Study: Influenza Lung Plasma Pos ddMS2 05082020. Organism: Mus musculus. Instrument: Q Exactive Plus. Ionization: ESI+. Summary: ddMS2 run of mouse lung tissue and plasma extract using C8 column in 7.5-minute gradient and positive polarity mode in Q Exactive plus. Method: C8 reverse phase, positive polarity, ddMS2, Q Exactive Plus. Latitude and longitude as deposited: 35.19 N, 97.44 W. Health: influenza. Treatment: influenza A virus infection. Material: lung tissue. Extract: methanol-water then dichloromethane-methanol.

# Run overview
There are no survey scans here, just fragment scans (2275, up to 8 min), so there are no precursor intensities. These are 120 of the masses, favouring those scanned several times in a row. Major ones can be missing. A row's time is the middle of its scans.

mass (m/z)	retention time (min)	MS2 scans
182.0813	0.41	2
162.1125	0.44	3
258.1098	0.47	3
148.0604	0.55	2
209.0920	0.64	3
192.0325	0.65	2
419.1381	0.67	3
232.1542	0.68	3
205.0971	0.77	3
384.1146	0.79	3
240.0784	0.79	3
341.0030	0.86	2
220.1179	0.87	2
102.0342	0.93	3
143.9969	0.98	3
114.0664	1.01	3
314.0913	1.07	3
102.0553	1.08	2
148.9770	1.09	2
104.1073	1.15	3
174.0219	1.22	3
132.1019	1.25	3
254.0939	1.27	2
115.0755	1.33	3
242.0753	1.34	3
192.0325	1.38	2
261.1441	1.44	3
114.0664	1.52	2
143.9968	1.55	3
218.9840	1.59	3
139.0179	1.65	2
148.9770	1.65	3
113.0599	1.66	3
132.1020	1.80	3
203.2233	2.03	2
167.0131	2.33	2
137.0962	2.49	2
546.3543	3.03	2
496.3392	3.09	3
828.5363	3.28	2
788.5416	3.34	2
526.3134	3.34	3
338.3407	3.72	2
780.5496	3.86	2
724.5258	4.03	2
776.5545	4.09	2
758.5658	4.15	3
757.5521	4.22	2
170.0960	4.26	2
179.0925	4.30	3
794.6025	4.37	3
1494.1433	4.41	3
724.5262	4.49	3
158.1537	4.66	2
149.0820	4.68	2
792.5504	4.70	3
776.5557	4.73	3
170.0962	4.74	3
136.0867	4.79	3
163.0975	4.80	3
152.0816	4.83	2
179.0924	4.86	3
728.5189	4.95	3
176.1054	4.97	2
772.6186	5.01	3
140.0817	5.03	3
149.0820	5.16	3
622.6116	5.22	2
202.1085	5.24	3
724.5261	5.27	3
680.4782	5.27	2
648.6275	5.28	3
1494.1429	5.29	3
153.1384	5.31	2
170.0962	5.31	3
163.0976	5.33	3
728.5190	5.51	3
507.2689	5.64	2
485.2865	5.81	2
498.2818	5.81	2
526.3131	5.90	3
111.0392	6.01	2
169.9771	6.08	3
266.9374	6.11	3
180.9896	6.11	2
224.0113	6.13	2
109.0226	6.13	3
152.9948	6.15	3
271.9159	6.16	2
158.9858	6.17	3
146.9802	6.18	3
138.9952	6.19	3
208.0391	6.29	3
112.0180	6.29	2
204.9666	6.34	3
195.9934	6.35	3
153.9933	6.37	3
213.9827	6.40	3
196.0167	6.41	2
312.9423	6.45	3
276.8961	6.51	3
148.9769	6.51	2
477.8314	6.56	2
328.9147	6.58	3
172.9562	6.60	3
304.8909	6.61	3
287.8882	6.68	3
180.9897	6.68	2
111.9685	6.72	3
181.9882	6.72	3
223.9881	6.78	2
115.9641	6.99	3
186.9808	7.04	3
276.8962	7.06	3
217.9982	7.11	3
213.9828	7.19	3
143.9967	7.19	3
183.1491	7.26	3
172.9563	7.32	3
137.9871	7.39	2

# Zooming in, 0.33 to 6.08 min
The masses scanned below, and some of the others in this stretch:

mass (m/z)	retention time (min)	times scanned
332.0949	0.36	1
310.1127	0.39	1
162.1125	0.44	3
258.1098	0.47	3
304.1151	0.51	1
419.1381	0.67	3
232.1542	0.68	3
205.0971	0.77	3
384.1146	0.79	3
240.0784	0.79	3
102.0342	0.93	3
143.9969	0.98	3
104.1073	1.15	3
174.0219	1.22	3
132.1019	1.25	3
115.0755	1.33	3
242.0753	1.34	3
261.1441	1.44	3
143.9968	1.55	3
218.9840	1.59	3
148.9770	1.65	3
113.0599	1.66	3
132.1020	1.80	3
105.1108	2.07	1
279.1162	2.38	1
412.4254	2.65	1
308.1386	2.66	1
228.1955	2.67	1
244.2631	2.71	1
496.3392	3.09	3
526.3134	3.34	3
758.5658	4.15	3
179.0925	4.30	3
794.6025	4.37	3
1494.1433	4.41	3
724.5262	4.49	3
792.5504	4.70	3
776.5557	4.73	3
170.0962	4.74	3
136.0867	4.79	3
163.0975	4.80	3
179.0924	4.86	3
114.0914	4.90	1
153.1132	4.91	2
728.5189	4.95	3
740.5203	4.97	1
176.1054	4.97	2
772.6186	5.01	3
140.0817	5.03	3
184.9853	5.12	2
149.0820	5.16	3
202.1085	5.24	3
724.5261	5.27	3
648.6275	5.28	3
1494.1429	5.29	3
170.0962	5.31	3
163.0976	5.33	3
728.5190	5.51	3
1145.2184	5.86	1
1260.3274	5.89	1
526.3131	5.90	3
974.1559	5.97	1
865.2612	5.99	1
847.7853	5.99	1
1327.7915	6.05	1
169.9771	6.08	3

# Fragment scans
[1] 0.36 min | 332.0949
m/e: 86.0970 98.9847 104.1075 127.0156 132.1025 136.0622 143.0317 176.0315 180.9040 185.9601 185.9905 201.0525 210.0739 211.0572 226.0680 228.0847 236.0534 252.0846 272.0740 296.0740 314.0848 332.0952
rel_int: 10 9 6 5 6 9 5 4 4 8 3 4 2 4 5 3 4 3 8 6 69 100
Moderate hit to N-acetylneuraminate, CC(=O)NC1C(O)CC(O)(C(=O)O)OC1C(O)C(O)CO; C11H19NO9 as [M+Na]+. The formula is firmer than the structure.
Peaks:
143.0317 C4H8NaO4+ loss of C7H11NO5
210.0739 C8H13NNaO4+ loss of C3H6O5
228.0847 C8H15NNaO5+ loss of C3H4O4
252.0846 C10H15NNaO5+ loss of CH4O4
272.0740 C9H15NNaO7+ loss of C2H4O2
314.0848 C11H17NNaO8+ loss of H2O
332.0952 C11H19NNaO9+ precursor

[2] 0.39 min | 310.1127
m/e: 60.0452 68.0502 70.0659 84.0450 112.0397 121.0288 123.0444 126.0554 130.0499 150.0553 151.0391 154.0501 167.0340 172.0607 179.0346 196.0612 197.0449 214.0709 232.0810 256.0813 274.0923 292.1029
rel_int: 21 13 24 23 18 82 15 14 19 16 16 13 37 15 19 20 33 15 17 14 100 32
Elutes with scan 1, and the two masses fit one molecule, C11H19NO9, as [M+Na]+ there and [M+H]+ here. N-acetylneuraminate, C11H19NO9, [M+H]+, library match (level 2). SMILES CC(=O)NC1C(O)CC(O)(C(=O)O)OC1C(O)C(O)CO The spectrum does not separate it from Aceneuramic acid (CC(=O)NC(C(O)CC(=O)C(=O)O)C(O)C(O)C(O)CO). Class: Organic oxygen compounds > Organooxygen compounds.
Peaks:
60.0452 C2H6NO+
68.0502 C4H6N+
84.0450 C4H6NO+
112.0397 C5H6NO2+ loss of C6H14O7
121.0288 C7H5O2+
123.0444 C7H7O2+
126.0554 C6H8NO2+ loss of C5H12O7
130.0499 C5H8NO3+ loss of C6H12O6
150.0553 C8H8NO2+
151.0391 C8H7O3+
154.0501 C7H8NO3+
167.0340 C8H7O4+
172.0607 C7H10NO4+ loss of C4H10O5
179.0346 C9H7O4+
196.0612 C9H10NO4+
197.0449 C9H9O5+
274.0923 C11H16NO7+ loss of 2 H2O
292.1029 C11H18NO8+ loss of H2O

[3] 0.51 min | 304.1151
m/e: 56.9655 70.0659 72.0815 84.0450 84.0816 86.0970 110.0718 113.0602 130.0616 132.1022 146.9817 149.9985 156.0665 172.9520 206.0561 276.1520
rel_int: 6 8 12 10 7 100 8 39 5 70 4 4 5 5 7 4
Small ions: 113.0602 C6H9O2+, 110.0718 C5H8N3+, 86.0970 C5H12N+, 84.0816 C5H10N+, 84.0450 C4H6NO+, 72.0815 C4H10N+, 70.0659 C4H8N+. Often a marker: 86.0970 (leucine or isoleucine immonium); isomers are possible. Formula candidates: C12H14N7O3+, score 0.31; C14H17F3NO3+, score 0.10.

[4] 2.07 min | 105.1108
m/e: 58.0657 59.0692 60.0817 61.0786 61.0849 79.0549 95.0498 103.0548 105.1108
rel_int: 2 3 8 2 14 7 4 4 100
Precursor loses C2H6O to 59.0692.

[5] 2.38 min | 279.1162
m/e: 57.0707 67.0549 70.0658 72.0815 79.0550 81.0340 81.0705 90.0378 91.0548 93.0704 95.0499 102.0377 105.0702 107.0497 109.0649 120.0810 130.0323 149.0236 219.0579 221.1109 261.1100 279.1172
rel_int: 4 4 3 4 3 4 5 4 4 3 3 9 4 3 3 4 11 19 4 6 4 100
Small ions: 120.0810 C8H10N+, 107.0497 C7H7O+, 105.0702 C8H9+, 95.0499 C6H7O+, 93.0704 C7H9+, 91.0548 C7H7+, 81.0705 C6H9+, 81.0340 C5H5O+, 79.0550 C6H7+, 72.0815 C4H10N+, 70.0658 C4H8N+, 67.0549 C5H7+, 57.0707 C4H9+. Often a marker: 120.0810 (phenylalanine immonium), 91.0548 (benzyl or tropylium), 70.0658 (proline immonium); isomers are possible.

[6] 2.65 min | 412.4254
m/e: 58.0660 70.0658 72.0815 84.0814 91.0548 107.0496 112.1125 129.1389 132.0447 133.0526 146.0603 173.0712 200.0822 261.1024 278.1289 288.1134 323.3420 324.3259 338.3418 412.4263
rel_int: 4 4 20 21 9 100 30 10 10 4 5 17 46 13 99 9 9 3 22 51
Tentative composition C25H54N3O+. Estimated probability 0.77.
Peaks:
70.0658 C4H8N+
72.0815 C4H10N+
84.0814 C5H10N+
91.0548 C7H7+
107.0496 C7H7O+
112.1125 C7H14N+
129.1389 C7H17N2+
323.3420 C21H43N2+ loss of C4H11NO
338.3418 C22H44NO+ loss of C3H10N2
412.4263 C25H54N3O+ precursor

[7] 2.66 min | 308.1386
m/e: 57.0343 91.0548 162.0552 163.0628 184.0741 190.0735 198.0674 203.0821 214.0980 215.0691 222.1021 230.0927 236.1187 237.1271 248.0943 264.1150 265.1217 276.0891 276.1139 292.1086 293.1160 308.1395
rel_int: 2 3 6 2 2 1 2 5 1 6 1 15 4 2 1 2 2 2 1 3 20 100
C18H18N3O2+; most likely C18H17N3O2 as [M+H]+. No structure assigned. Estimated probability 0.95. Class: Phenols.
Peaks:
57.0343 C3H5O+
91.0548 C7H7+
162.0552 C9H8NO2+ loss of C9H10N2
198.0674 C11H8N3O+ loss of C7H10O
203.0821 C11H11N2O2+ loss of C7H7N
214.0980 C12H12N3O+ loss of C6H6O
215.0691 C11H9N3O2+•
230.0927 C12H12N3O2+ loss of C6H6
236.1187 C15H14N3+ loss of C3H4O2
237.1271 C15H15N3+•
264.1150 C16H14N3O+ loss of C2H4O
276.1139 C17H14N3O+ loss of CH4O
292.1086 C17H14N3O2+ loss of CH4
293.1160 C17H15N3O2+•
308.1395 C18H18N3O2+ precursor
Ranked candidates for C18H17N3O2 [M+H]+:
COc1cc(-c2cnc(N)c(Cc3ccccc3)n2)ccc1O (in silico), p=0.19
none of these, p=0.81

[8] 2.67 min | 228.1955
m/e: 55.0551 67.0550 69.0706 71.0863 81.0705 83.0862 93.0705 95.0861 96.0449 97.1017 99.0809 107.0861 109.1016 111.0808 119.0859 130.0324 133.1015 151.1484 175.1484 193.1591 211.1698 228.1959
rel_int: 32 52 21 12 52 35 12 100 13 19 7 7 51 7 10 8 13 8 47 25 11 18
The ion is C13H26NO2+. Estimated probability 0.99.
Peaks:
55.0551 C4H7+ loss of C9H19NO2
67.0550 C5H7+ loss of C8H19NO2
69.0706 C5H9+ loss of C8H17NO2
71.0863 C5H11+ loss of C8H15NO2
81.0705 C6H9+ loss of C7H17NO2
83.0862 C6H11+ loss of C7H15NO2
93.0705 C7H9+
95.0861 C7H11+ loss of C6H15NO2
97.1017 C7H13+ loss of C6H13NO2
99.0809 C6H11O+ loss of C7H15NO
107.0861 C8H11+
109.1016 C8H13+ loss of C5H13NO2
111.0808 C7H11O+ loss of C6H15NO
119.0859 C9H11+
133.1015 C10H13+
151.1484 C11H19+ loss of C2H7NO2
175.1484 C13H19+ loss of 2 H2O + NH3
193.1591 C13H21O+ loss of H2O + NH3
211.1698 C13H23O2+ loss of NH3
228.1959 C13H26NO2+ precursor

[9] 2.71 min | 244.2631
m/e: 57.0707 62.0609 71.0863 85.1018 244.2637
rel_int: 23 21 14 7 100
C15H34NO+; most likely C15H33NO as [M+H]+. No structure assigned. Estimated probability 0.99.
Peaks:
57.0707 C4H9+ loss of C11H25NO
62.0609 C2H8NO+ loss of C13H26
71.0863 C5H11+ loss of C10H23NO
85.1018 C6H13+ loss of C9H21NO
244.2637 C15H34NO+ precursor
Ranked candidates for C15H33NO [M+H]+:
2-(tridecan-2-ylamino)ethanol, CCCCCCCCCCCC(C)NCCO, p=0.16
none of these, p=0.84

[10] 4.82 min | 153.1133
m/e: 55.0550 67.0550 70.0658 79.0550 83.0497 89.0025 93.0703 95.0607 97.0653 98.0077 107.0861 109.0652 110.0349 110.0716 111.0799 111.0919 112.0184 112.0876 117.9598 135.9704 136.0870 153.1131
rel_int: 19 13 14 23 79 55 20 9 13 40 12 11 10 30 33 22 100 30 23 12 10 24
Tentative composition C7H13N4+.

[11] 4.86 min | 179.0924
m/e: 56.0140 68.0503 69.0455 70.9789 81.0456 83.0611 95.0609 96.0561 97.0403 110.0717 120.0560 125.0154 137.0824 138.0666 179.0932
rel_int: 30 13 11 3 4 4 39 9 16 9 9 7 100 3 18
C8H11N4O+; most likely C8H10N4O as [M+H]+. No structure assigned. Estimated probability 0.90. Class: Azoles.
Peaks:
56.0140 C2H2NO+ loss of C6H9N3
68.0503 C4H6N+ loss of C4H5N3O
69.0455 C3H5N2+ loss of C5H6N2O
83.0611 C4H7N2+ loss of C4H4N2O
95.0609 C5H7N2+ loss of C3H4N2O
96.0561 C4H6N3+ loss of C4H5NO
97.0403 C4H5N2O+ loss of C4H6N2
110.0717 C5H8N3+ loss of C3H3NO
120.0560 C6H6N3+ loss of C2H5NO
137.0824 C6H9N4+ loss of C2H2O
179.0932 C8H11N4O+ precursor
Ranked candidates for C8H10N4O [M+H]+:
5-methyl-3-[(4-methylpyrazol-1-yl)methyl]-1,2,4-oxadiazole, Cc1cnn(Cc2noc(C)n2)c1, p=0.11
5-methyl-3-[(5-methylpyrazol-1-yl)methyl]-1,2,4-oxadiazole, Cc1nc(Cn2nccc2C)no1, p=0.05
5-methyl-3-[(3-methylpyrazol-1-yl)methyl]-1,2,4-oxadiazole, Cc1ccn(Cc2noc(C)n2)n1, p=0.04
none of these, p=0.80

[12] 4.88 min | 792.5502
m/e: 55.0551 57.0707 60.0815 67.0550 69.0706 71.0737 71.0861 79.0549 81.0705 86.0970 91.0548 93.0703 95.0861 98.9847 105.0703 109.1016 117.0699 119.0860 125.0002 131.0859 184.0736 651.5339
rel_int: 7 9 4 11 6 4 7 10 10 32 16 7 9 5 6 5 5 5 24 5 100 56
Tentative composition C45H79NO8P+. Estimated probability 0.85.
Peaks:
55.0551 C4H7+
57.0707 C4H9+
67.0550 C5H7+
69.0706 C5H9+
71.0861 C5H11+
79.0549 C6H7+
81.0705 C6H9+
86.0970 C5H12N+
91.0548 C7H7+
93.0703 C7H9+
95.0861 C7H11+
98.9847 H4O4P+
105.0703 C8H9+
109.1016 C8H13+
117.0699 C9H9+
119.0860 C9H11+
125.0002 C2H6O4P+
131.0859 C10H11+
184.0736 C5H15NO4P+

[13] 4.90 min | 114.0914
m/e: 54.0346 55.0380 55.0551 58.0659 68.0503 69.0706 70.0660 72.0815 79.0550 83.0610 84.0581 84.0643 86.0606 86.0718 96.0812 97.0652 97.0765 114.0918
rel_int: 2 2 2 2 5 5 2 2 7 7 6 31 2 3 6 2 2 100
C6H12NO+; most likely C6H11NO as [M+H]+. No structure assigned.

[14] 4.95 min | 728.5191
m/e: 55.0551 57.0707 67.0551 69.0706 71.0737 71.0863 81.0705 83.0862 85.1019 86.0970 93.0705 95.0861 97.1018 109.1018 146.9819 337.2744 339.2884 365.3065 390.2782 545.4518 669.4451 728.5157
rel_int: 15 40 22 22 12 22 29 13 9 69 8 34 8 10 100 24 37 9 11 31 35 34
Tentative composition C38H76NNaO8P+. Estimated probability 0.57.
Peaks:
55.0551 C4H7+
57.0707 C4H9+
67.0551 C5H7+
69.0706 C5H9+
71.0863 C5H11+
81.0705 C6H9+
83.0862 C6H11+
85.1019 C6H13+
86.0970 C5H12N+
93.0705 C7H9+
95.0861 C7H11+
97.1018 C7H13+
109.1018 C8H13+
146.9819 C2H5NaO4P+
339.2884 C19H40NaO3+
365.3065 C23H41O3+
728.5157 C38H76NNaO8P+ precursor

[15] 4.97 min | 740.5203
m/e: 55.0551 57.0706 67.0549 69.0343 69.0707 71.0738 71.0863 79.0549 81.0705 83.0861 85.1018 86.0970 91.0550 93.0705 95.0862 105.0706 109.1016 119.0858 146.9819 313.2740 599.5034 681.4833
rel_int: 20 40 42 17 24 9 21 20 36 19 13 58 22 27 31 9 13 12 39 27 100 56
Likely the lipid PE 36:4 (C41H74NO8P, [M+H]+). Estimated probability 0.72.
Peaks:
55.0551 C4H7+
57.0706 C4H9+
67.0549 C5H7+
69.0343 C4H5O+
69.0707 C5H9+
71.0863 C5H11+
79.0549 C6H7+
81.0705 C6H9+
83.0861 C6H11+
85.1018 C6H13+
86.0970 C5H12N+
91.0550 C7H7+
93.0705 C7H9+
95.0862 C7H11+
105.0706 C8H9+
109.1016 C8H13+
119.0858 C9H11+
313.2740 C19H37O3+
599.5034 C39H67O4+ loss of C2H8NO4P

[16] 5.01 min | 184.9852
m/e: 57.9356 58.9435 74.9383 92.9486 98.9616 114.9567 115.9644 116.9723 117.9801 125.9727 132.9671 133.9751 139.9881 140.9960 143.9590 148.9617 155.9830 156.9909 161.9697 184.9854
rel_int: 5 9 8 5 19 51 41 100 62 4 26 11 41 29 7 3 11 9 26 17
Likely inorganic or metal-containing ion. Estimated probability 0.80.

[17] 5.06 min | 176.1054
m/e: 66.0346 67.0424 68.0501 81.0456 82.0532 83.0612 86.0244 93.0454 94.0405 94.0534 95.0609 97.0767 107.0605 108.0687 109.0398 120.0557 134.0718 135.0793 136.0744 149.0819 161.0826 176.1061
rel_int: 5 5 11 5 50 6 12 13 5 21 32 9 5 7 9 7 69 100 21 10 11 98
Small ions: 134.0718 C7H8N3+, 120.0557 C6H6N3+, 97.0767 C5H9N2+, 86.0244 C3H4NO2+, 83.0612 C4H7N2+, 68.0501 C4H6N+.

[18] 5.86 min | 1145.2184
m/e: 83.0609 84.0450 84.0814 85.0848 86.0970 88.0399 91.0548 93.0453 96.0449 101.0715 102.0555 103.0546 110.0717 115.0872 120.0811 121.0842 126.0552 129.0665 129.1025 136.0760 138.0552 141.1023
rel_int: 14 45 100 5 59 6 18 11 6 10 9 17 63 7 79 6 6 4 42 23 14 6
Small ions: 120.0811 C8H10N+, 115.0872 C5H11N2O+, 110.0717 C5H8N3+, 103.0546 C8H7+, 102.0555 C4H8NO2+, 101.0715 C4H9N2O+, 96.0449 C5H6NO+, 93.0453 C5H5N2+, 91.0548 C7H7+, 88.0399 C3H6NO2+, 86.0970 C5H12N+, 84.0814 C5H10N+, 84.0450 C4H6NO+, 83.0609 C4H7N2+. Often a marker: 120.0811 (phenylalanine immonium), 110.0717 (histidine immonium), 91.0548 (benzyl or tropylium); isomers are possible.

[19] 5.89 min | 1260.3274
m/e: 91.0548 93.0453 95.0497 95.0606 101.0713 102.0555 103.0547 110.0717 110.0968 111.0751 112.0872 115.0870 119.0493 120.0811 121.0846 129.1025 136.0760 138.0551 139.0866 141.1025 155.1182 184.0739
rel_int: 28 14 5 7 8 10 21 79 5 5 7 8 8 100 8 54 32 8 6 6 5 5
Small ions: 120.0811 C8H10N+, 115.0870 C5H11N2O+, 112.0872 C5H10N3+, 110.0968 C7H12N+, 110.0717 C5H8N3+, 103.0547 C8H7+, 102.0555 C4H8NO2+, 101.0713 C4H9N2O+, 95.0606 C5H7N2+, 95.0497 C6H7O+, 93.0453 C5H5N2+, 91.0548 C7H7+. Often a marker: 120.0811 (phenylalanine immonium), 110.0717 (histidine immonium), 91.0548 (benzyl or tropylium); isomers are possible.

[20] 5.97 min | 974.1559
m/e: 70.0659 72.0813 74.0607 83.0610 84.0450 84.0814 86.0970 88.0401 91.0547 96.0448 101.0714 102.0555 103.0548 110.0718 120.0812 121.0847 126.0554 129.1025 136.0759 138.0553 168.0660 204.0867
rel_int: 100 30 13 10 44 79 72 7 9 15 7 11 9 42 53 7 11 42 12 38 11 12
Small ions: 126.0554 C6H8NO2+, 120.0812 C8H10N+, 110.0718 C5H8N3+, 103.0548 C8H7+, 102.0555 C4H8NO2+, 101.0714 C4H9N2O+, 96.0448 C5H6NO+, 91.0547 C7H7+, 88.0401 C3H6NO2+, 86.0970 C5H12N+, 84.0814 C5H10N+, 84.0450 C4H6NO+, 83.0610 C4H7N2+, 74.0607 C3H8NO+, 72.0813 C4H10N+, 70.0659 C4H8N+. Often a marker: 120.0812 (phenylalanine immonium), 110.0718 (histidine immonium), 86.0970 (leucine or isoleucine immonium); isomers are possible.

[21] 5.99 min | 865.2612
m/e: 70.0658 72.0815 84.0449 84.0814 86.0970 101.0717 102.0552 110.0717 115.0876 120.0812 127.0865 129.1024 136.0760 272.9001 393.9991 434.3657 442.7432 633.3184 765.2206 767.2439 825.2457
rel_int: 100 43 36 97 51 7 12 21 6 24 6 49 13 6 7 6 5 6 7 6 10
Small ions: 120.0812 C8H10N+, 115.0876 C5H11N2O+, 110.0717 C5H8N3+, 102.0552 C4H8NO2+, 101.0717 C4H9N2O+, 86.0970 C5H12N+, 84.0814 C5H10N+, 84.0449 C4H6NO+, 72.0815 C4H10N+, 70.0658 C4H8N+. Often a marker: 120.0812 (phenylalanine immonium), 110.0717 (histidine immonium), 86.0970 (leucine or isoleucine immonium); isomers are possible.

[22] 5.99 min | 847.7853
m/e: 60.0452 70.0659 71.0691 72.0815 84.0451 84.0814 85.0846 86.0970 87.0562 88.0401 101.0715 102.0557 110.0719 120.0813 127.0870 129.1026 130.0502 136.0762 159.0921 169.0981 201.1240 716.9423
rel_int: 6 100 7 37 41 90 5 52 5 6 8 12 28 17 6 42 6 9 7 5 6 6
Small ions: 169.0981 C8H13N2O2+, 159.0921 C10H11N2+, 130.0502 C5H8NO3+, 120.0813 C8H10N+, 110.0719 C5H8N3+, 102.0557 C4H8NO2+, 101.0715 C4H9N2O+, 88.0401 C3H6NO2+, 87.0562 C3H7N2O+, 86.0970 C5H12N+, 84.0814 C5H10N+, 84.0451 C4H6NO+, 72.0815 C4H10N+, 70.0659 C4H8N+, 60.0452 C2H6NO+. Often a marker: 120.0813 (phenylalanine immonium), 110.0719 (histidine immonium), 86.0970 (leucine or isoleucine immonium); isomers are possible.

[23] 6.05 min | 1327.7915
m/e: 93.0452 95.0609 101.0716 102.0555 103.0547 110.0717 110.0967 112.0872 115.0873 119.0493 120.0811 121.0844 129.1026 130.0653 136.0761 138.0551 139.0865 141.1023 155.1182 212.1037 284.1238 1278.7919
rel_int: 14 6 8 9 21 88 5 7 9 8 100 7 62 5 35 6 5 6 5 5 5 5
Small ions: 120.0811 C8H10N+, 115.0873 C5H11N2O+, 112.0872 C5H10N3+, 110.0717 C5H8N3+, 103.0547 C8H7+, 102.0555 C4H8NO2+, 101.0716 C4H9N2O+, 95.0609 C5H7N2+, 93.0452 C5H5N2+. Often a marker: 120.0811 (phenylalanine immonium), 110.0717 (histidine immonium); isomers are possible.

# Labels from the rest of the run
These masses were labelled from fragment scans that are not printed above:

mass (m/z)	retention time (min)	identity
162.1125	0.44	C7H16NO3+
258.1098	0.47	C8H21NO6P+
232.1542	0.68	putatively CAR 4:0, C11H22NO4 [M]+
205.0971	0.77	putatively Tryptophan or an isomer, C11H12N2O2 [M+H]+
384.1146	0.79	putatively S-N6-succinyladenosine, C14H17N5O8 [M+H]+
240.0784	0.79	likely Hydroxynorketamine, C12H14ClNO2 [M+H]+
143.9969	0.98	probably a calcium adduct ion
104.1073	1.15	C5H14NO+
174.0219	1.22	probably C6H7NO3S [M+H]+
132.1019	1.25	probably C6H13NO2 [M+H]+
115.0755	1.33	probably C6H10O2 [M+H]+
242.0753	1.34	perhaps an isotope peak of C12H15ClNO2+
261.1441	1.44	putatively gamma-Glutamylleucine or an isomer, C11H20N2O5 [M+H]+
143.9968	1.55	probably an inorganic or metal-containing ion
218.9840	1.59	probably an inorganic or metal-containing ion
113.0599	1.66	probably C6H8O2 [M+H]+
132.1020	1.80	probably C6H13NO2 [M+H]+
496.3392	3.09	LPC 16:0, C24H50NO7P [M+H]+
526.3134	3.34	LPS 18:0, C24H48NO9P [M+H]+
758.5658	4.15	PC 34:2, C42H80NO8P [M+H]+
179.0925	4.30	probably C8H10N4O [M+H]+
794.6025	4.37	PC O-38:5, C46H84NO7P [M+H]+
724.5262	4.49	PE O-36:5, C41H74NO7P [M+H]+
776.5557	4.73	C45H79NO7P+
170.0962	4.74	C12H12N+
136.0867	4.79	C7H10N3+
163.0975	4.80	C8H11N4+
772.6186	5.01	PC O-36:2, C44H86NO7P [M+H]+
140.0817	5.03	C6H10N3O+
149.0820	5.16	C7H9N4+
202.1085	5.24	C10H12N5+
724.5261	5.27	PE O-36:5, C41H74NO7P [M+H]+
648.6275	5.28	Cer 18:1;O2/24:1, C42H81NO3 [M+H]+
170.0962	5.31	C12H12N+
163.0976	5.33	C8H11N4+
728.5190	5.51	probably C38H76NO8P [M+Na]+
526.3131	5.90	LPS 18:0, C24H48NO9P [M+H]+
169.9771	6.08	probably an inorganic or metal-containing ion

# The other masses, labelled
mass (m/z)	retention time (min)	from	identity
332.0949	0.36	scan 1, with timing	probably [M+Na]+ of the molecule that gives 310.1127 (putatively N-acetylneuraminate or an isomer)
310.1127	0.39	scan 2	putatively N-acetylneuraminate or an isomer, C11H19NO9 [M+H]+
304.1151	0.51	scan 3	no label
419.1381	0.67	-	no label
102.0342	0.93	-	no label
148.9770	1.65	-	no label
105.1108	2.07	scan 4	no label
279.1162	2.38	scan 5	no label
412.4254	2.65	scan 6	tentatively C25H54N3O+
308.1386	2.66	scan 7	probably C18H17N3O2 [M+H]+
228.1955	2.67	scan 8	C13H26NO2+
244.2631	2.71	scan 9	probably C15H33NO [M+H]+
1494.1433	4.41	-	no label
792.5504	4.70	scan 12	tentatively C45H79NO8P+
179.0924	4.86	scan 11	probably C8H10N4O [M+H]+
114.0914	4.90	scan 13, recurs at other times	probably C6H11NO [M+H]+ (perhaps background, or a peak's tail)
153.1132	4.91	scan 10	tentatively C7H13N4+
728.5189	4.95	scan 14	tentatively C38H76NNaO8P+
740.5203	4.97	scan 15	likely PE 36:4, C41H74NO8P [M+H]+
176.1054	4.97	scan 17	no label
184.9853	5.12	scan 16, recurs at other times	probably an inorganic or metal-containing ion (perhaps background, or a peak's tail)
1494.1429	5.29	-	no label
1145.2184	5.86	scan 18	no label
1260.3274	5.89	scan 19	no label
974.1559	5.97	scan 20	no label
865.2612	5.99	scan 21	no label
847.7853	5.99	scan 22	no label
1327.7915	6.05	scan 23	no label

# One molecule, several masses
- At 0.39 min, 2 masses probably come from one molecule, putatively N-acetylneuraminate or an isomer (C11H19NO9): 310.1127 [M+H]+ and 332.0949 [M+Na]+.